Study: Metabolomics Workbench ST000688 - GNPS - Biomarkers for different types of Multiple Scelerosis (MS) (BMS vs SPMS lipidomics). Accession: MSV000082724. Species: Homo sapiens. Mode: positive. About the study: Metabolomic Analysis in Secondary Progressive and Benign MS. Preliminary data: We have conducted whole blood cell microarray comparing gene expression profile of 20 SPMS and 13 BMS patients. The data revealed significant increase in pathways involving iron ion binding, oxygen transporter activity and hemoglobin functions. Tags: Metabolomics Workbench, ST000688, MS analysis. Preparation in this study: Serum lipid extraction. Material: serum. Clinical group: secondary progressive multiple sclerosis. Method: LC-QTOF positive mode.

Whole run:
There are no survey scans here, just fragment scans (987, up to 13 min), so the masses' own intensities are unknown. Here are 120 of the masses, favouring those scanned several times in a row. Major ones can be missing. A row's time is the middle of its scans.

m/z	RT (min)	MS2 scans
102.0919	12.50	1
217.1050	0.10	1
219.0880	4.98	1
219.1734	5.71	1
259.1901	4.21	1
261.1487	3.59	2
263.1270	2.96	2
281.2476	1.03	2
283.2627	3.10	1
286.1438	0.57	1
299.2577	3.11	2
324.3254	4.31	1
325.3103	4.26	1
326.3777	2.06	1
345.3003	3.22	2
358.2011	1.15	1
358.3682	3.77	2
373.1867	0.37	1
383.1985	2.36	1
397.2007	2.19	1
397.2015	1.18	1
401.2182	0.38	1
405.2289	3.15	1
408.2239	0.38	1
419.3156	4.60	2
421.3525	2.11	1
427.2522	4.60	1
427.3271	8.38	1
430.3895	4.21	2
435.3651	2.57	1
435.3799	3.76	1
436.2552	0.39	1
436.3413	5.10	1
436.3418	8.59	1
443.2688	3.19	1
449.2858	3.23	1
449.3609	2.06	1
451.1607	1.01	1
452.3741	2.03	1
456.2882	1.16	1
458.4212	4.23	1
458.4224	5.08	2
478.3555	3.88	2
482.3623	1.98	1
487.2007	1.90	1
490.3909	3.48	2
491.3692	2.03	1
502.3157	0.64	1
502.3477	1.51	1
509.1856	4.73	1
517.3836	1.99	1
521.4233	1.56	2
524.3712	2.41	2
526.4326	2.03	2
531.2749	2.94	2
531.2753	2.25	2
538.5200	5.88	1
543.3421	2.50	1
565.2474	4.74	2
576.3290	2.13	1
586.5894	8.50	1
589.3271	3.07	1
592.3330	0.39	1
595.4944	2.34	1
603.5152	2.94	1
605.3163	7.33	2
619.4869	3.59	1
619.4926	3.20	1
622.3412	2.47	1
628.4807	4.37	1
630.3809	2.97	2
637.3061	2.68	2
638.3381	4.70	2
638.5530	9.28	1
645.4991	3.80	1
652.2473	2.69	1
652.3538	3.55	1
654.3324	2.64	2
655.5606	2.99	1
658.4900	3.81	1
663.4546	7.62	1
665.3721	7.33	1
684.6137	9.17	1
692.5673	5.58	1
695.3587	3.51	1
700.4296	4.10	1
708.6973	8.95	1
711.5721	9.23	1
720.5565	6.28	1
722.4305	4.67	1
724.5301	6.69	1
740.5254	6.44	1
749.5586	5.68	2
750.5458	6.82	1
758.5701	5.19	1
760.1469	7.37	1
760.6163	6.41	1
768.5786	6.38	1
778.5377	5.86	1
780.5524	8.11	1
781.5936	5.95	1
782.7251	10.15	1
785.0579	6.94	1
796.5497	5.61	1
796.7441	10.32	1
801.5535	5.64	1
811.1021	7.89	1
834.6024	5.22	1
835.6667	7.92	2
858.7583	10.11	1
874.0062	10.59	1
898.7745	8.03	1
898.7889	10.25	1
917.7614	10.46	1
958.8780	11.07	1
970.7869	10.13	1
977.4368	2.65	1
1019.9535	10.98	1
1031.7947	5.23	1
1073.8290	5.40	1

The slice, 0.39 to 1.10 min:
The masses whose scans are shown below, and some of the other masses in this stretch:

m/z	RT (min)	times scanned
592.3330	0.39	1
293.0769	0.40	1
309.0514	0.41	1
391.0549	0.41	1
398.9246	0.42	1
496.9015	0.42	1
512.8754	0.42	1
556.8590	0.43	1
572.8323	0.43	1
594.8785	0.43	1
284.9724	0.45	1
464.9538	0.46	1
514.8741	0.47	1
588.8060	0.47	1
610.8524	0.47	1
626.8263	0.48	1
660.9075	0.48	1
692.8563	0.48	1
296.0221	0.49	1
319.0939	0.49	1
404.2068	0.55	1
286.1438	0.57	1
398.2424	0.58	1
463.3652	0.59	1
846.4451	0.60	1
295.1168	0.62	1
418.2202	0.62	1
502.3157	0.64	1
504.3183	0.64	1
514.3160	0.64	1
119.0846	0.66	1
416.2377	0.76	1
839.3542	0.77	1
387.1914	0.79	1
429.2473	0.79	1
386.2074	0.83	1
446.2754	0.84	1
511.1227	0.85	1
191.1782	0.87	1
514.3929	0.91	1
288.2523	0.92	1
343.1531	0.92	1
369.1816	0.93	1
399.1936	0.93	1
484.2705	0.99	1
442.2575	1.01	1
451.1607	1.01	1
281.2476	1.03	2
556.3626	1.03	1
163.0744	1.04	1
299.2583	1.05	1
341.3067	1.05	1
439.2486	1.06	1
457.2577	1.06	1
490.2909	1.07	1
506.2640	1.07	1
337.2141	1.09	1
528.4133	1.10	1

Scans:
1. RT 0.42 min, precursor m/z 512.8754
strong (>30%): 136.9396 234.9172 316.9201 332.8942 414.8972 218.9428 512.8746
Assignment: Reads as inorganic or metal-containing ion. (p = 0.80)

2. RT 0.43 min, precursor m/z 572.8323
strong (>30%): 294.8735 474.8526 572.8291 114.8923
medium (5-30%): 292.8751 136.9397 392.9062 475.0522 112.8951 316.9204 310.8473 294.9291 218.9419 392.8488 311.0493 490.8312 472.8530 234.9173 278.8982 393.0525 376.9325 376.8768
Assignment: Reads as inorganic or metal-containing ion. (p = 0.80)

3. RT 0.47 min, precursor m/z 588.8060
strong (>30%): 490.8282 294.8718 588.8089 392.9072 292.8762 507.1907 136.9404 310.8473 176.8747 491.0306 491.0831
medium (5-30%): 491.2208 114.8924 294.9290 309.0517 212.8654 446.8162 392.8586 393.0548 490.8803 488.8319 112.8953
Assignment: Reads as inorganic or metal-containing ion. (p = 0.80)

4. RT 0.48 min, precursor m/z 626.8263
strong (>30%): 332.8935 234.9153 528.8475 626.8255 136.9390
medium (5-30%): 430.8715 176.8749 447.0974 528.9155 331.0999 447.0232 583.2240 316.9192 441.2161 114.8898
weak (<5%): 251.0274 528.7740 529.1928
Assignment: Reads as inorganic or metal-containing ion. (p = 0.80)

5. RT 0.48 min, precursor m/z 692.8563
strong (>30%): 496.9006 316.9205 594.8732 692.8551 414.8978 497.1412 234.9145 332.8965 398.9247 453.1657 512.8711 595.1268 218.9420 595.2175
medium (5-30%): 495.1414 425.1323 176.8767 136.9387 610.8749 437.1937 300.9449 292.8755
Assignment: Reads as inorganic or metal-containing ion. (p = 0.80)

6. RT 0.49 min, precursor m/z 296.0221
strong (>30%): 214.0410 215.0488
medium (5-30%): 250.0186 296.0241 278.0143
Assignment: [M+H]+ of C14H11Cl2NO2, probably Diclofenac, O=C(O)Cc1ccccc1Nc1c(Cl)cccc1Cl. (p = 0.87). Likely class: Benzene and substituted derivatives.
Peaks: 214.0410 C13H9ClN+ (loss of CH3ClO2); 250.0186 C13H10Cl2N+ (loss of CH2O2); 278.0143 C14H10Cl2NO+ (loss of H2O); 296.0241 C14H12Cl2NO2+ precursor
Chance of each structure for C14H11Cl2NO2 [M+H]+: Diclofenac, O=C(O)Cc1ccccc1Nc1c(Cl)cccc1Cl 0.87; 2-[3-amino-2-(2,6-dichlorophenyl)phenyl]acetic acid, Nc1cccc(CC(=O)O)c1-c1c(Cl)cccc1Cl 0.05; something else 0.08

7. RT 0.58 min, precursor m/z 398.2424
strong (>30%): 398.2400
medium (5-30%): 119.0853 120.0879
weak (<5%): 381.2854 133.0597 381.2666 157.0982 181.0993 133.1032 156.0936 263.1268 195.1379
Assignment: Tentatively CC(C)(C)C(=O)Nc1cc(NC(=O)C(C)(C)C)cc(NC(=O)C(C)(C)C)c1 (C21H33N3O3, [M+Na]+). This ion alone may not settle the call. (p = 0.61).
Peaks: 119.0853 C9H11+; 133.0597 C4H9N2O3+; 195.1379 C12H19O2+; 398.2400 C21H33N3NaO3+ precursor

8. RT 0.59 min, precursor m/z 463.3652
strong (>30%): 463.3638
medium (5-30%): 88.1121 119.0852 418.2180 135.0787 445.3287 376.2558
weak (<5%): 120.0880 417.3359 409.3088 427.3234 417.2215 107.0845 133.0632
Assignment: Candidate ion formulas, none certain: C26H47N4O3+ 0.15. Small ions: 119.0852 C9H11+, 88.1121 C5H14N+.

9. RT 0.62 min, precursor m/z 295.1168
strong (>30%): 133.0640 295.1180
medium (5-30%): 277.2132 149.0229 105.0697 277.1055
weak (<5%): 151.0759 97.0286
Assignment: Tentative composition C15H19O6+. This scan alone may not settle the call. (p = 0.70).
Peaks: 97.0286 C5H5O2+; 105.0697 C8H9+; 133.0640 C9H9O+; 149.0229 C8H5O3+; 151.0759 C9H11O2+; 277.1055 C15H17O5+ (loss of H2O); 295.1180 C15H19O6+ precursor

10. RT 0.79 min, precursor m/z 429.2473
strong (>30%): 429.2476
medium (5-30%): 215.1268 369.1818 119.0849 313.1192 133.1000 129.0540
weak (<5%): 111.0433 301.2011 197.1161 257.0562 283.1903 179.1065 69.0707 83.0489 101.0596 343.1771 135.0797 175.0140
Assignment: Possibly a dimer of the ion at 215.1268. Small ions: 119.0849 C9H11+, 69.0707 C5H9+.

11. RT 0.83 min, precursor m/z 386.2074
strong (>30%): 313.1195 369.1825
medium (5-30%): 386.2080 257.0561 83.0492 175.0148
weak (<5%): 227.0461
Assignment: Tentative composition C19H33NO5P+. (p = 0.57).
Peaks: 83.0492 C5H7O+; 175.0148 C6H8O4P+; 227.0461 C10H12O4P+; 257.0561 C11H14O5P+; 313.1195 C15H22O5P+ (loss of C4H11N); 369.1825 C19H30O5P+ (loss of NH3); 386.2080 C19H33NO5P+ precursor

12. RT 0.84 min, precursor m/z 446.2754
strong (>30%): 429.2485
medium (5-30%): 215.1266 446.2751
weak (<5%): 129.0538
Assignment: Tentatively CC1(C)COC(=O)CCCCC(=O)OCC(C)(C)COC(=O)CCCCC(=O)OC1 (C22H36O8, [M+NH4]+). (p = 0.68).
Peaks: 129.0538 C6H9O3+; 215.1266 C11H19O4+; 429.2485 C22H37O8+ (loss of NH3); 446.2751 C22H40NO8+ precursor
Chance of each structure for C22H36O8 [M+NH4]+: CC1(C)COC(=O)CCCCC(=O)OCC(C)(C)COC(=O)CCCCC(=O)OC1 0.68; something else 0.32

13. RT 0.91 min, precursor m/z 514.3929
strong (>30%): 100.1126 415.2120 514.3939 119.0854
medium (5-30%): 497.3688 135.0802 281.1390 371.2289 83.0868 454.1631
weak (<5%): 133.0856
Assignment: Small ions: 119.0854 C9H11+, 100.1126 C6H14N+.

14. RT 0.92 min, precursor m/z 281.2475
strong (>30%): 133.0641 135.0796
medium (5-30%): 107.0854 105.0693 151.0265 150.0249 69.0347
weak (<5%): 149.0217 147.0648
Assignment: Candidate ion formulas, none certain: C18H33O2+ 0.57. Assuming C18H33O2+: peaks explained: 135.0796 C9H11O+, 107.0854 C8H11+, 105.0693 C8H9+.

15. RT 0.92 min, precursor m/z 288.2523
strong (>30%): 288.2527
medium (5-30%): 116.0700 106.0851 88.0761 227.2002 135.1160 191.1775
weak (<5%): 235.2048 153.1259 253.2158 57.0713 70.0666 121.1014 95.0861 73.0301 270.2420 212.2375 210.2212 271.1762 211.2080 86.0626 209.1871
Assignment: Tentatively Lauryl diethanolamide, CCCCCCCCCCCC(=O)N(CCO)CCO or a related isomer (C16H33NO3, [M+H]+). (p = 0.58).
Peaks: 88.0761 C4H10NO+; 95.0861 C7H11+; 106.0851 C4H12NO2+; 116.0700 C5H10NO2+; 121.1014 C9H13+; 135.1160 C10H15+; 153.1259 C10H17O+; 191.1775 C14H23+; 210.2212 C14H28N+ (loss of C2H6O3); 212.2375 C14H30N+ (loss of C2H4O3); 227.2002 C14H27O2+ (loss of C2H7NO); 235.2048 C16H27O+ (loss of 2 H2O + NH3); 253.2158 C16H29O2+ (loss of H2O + NH3); 270.2420 C16H32NO2+ (loss of H2O); 288.2527 C16H34NO3+ precursor

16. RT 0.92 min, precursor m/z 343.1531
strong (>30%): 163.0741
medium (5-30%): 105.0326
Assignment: Tentatively Di(propylene glycol) dibenzoate, CC(COCC(C)OC(=O)c1ccccc1)OC(=O)c1ccccc1 (C20H22O5, [M+H]+). (p = 0.69). Likely class: Benzene and substituted derivatives.
Peaks: 105.0326 C7H5O+; 163.0741 C10H11O2+
Chance of each structure for C20H22O5 [M+H]+: Di(propylene glycol) dibenzoate, CC(COCC(C)OC(=O)c1ccccc1)OC(=O)c1ccccc1 0.69; 2-(2-benzoyloxypropoxy)propyl benzoate, CC(COC(=O)c1ccccc1)OCC(C)OC(=O)c1ccccc1 0.09; 3-(3-benzoyloxypropoxy)propyl benzoate, O=C(OCCCOCCCOC(=O)c1ccccc1)c1ccccc1 0.08; 2-(1-benzoyloxypropan-2-yloxy)propyl benzoate, CC(COC(=O)c1ccccc1)OC(C)COC(=O)c1ccccc1 0.08; something else 0.06

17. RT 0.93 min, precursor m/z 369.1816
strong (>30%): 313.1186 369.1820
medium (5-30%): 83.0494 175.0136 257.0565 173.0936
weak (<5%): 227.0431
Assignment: Tentative composition C21H25N2O4+. (p = 0.73).
Peaks: 83.0494 C5H7O+; 227.0431 C12H7N2O3+; 257.0565 C13H9N2O4+; 313.1186 C17H17N2O4+ (loss of C4H8); 369.1820 C21H25N2O4+ precursor

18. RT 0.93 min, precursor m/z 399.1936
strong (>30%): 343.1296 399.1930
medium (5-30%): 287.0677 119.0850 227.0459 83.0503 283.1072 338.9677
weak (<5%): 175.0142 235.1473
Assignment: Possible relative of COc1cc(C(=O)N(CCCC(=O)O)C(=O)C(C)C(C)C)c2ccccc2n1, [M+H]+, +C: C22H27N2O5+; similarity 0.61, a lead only. Candidate ion formulas, none certain: C22H27N2O5+ 0.16. Precursor loses C4H8 to 343.1296. Small ions: 119.0850 C9H11+, 83.0503 C5H7O+.

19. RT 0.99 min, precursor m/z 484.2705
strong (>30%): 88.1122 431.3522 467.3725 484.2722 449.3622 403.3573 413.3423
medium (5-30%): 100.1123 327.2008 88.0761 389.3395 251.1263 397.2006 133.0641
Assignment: Small ions: 100.1123 C6H14N+, 88.1122 C5H14N+, 88.0761 C4H10NO+.

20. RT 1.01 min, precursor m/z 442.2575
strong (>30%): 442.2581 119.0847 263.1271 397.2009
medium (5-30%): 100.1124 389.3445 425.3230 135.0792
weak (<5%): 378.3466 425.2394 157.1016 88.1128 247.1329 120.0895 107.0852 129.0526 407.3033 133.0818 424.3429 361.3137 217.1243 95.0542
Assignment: Tentative composition C26H36NO5+. (p = 0.56).
Peaks: 88.1128 C5H14N+; 100.1124 C6H14N+; 107.0852 C8H11+; 119.0847 C9H11+; 135.0792 C9H11O+; 157.1016 C12H13+; 247.1329 C15H19O3+; 263.1271 C15H19O4+; 397.2009 C24H29O5+ (loss of C2H7N); 442.2581 C26H36NO5+ precursor

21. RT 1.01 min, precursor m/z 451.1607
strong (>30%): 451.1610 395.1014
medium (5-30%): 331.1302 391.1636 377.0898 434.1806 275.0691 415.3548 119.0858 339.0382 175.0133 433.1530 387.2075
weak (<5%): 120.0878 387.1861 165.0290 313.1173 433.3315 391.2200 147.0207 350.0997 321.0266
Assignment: Candidate ion formulas, none certain: C21H28N2O7P+ 0.09. Small ions: 119.0858 C9H11+.

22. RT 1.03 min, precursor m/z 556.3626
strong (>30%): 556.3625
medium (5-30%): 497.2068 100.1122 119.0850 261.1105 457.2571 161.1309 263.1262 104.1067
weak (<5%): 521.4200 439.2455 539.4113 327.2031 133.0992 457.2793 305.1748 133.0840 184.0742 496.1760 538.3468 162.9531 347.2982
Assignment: Small ions: 119.0850 C9H11+, 104.1067 C5H14NO+, 100.1122 C6H14N+.

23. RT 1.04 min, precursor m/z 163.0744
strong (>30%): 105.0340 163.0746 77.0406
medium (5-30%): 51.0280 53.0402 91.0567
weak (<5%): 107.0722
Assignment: Tentative composition C10H11O2+. Possibly formed in the source. (p = 0.76).
Peaks: 105.0340 C7H5O+ (loss of C3H6O); 163.0746 C10H11O2+ precursor

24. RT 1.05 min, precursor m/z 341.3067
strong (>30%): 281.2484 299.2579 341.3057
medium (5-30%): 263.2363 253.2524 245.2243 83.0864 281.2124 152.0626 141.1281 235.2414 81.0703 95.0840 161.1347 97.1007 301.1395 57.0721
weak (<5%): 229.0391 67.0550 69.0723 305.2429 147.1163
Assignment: Ion C21H41O3+, likely [M+H]+ of C21H40O3; structure open. (p = 0.73).
Peaks: 67.0550 C5H7+; 81.0703 C6H9+; 83.0864 C6H11+; 97.1007 C7H13+; 141.1281 C9H17O+; 147.1163 C11H15+; 235.2414 C17H31+; 245.2243 C18H29+; 253.2524 C17H33O+ (loss of C4H8O2); 263.2363 C18H31O+; 281.2484 C18H33O2+ (loss of C3H8O); 299.2579 C18H35O3+ (loss of C3H6); 341.3057 C21H41O3+ precursor

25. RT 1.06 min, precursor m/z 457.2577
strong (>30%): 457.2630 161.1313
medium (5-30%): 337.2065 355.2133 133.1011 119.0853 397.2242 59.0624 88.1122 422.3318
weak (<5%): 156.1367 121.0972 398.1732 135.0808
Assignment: Small ions: 133.1011 C10H13+, 119.0853 C9H11+, 88.1122 C5H14N+.

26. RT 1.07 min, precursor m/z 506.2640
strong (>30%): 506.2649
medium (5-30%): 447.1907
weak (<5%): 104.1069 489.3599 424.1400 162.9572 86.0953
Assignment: Probably LPC 14:0, C22H46NO7P, as [M+K]+. (p = 0.89).
Peaks: 86.0953 C5H12N+; 104.1069 C5H14NO+; 447.1907 C19H37KO7P+ (loss of C3H9N); 506.2649 C22H46KNO7P+ precursor

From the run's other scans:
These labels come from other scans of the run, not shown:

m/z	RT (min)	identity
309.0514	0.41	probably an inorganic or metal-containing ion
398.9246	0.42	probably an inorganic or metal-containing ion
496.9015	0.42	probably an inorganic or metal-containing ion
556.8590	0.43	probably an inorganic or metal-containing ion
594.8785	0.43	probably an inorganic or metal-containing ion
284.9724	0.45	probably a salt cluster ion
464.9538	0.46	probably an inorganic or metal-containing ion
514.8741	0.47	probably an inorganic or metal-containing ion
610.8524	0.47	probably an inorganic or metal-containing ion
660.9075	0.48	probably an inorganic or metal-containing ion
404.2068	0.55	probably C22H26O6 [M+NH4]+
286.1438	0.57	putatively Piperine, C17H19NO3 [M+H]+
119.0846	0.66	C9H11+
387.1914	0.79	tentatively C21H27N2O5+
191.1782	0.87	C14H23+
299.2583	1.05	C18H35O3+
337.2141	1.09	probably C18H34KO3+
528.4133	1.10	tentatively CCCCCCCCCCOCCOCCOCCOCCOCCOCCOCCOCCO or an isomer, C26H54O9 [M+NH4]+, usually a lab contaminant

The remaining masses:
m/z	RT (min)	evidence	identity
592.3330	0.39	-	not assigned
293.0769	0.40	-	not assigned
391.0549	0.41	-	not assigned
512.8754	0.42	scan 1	probably an inorganic or metal-containing ion
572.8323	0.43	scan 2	probably an inorganic or metal-containing ion
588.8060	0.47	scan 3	probably an inorganic or metal-containing ion
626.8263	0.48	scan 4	probably an inorganic or metal-containing ion
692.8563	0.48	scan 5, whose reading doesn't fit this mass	not assigned
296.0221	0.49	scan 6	likely Diclofenac, C14H11Cl2NO2 [M+H]+
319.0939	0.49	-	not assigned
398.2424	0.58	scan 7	tentatively CC(C)(C)C(=O)Nc1cc(NC(=O)C(C)(C)C)cc(NC(=O)C(C)(C)C)c1, C21H33N3O3 [M+Na]+, usually a lab contaminant
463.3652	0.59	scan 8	not assigned
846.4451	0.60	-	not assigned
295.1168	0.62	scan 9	tentatively C15H19O6+
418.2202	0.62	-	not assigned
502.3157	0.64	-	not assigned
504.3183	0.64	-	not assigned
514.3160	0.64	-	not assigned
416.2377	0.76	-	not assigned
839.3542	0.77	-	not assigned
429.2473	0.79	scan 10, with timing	probably [M+H]+ of the molecule that gives 446.2754 (C22H36O8), usually a lab contaminant
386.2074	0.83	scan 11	tentatively C19H33NO5P+
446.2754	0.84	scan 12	tentatively CC1(C)COC(=O)CCCCC(=O)OCC(C)(C)COC(=O)CCCCC(=O)OC1, C22H36O8 [M+NH4]+, usually a lab contaminant
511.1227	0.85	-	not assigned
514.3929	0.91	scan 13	not assigned
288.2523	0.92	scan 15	tentatively Lauryl diethanolamide or an isomer, C16H33NO3 [M+H]+, usually a lab contaminant
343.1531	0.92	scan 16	tentatively Di(propylene glycol) dibenzoate, C20H22O5 [M+H]+, usually a lab contaminant
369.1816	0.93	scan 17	tentatively C21H25N2O4+
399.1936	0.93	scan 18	not assigned
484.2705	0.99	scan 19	not assigned
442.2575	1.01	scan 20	tentatively C26H36NO5+
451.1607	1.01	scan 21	not assigned
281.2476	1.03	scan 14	not assigned
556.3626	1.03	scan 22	not assigned
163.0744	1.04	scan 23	tentatively C10H11O2+
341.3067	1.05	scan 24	probably C21H40O3 [M+H]+
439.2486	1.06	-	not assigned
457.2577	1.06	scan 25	not assigned
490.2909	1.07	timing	probably [M+Na]+ of the molecule that gives 506.2640 (likely LPC 14:0)
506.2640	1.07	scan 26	likely LPC 14:0, C22H46NO7P [M+K]+

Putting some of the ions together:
- At 0.84 min, 2 masses probably come from one molecule, tentatively CC1(C)COC(=O)CCCCC(=O)OCC(C)(C)COC(=O)CCCCC(=O)OC1 (C22H36O8), usually a lab contaminant: 446.2754 [M+NH4]+ and 429.2473 [M+H]+.
- At 1.07 min, 2 masses probably come from one molecule, likely LPC 14:0 (C22H46NO7P): 506.2640 [M+K]+ and 490.2909 [M+Na]+.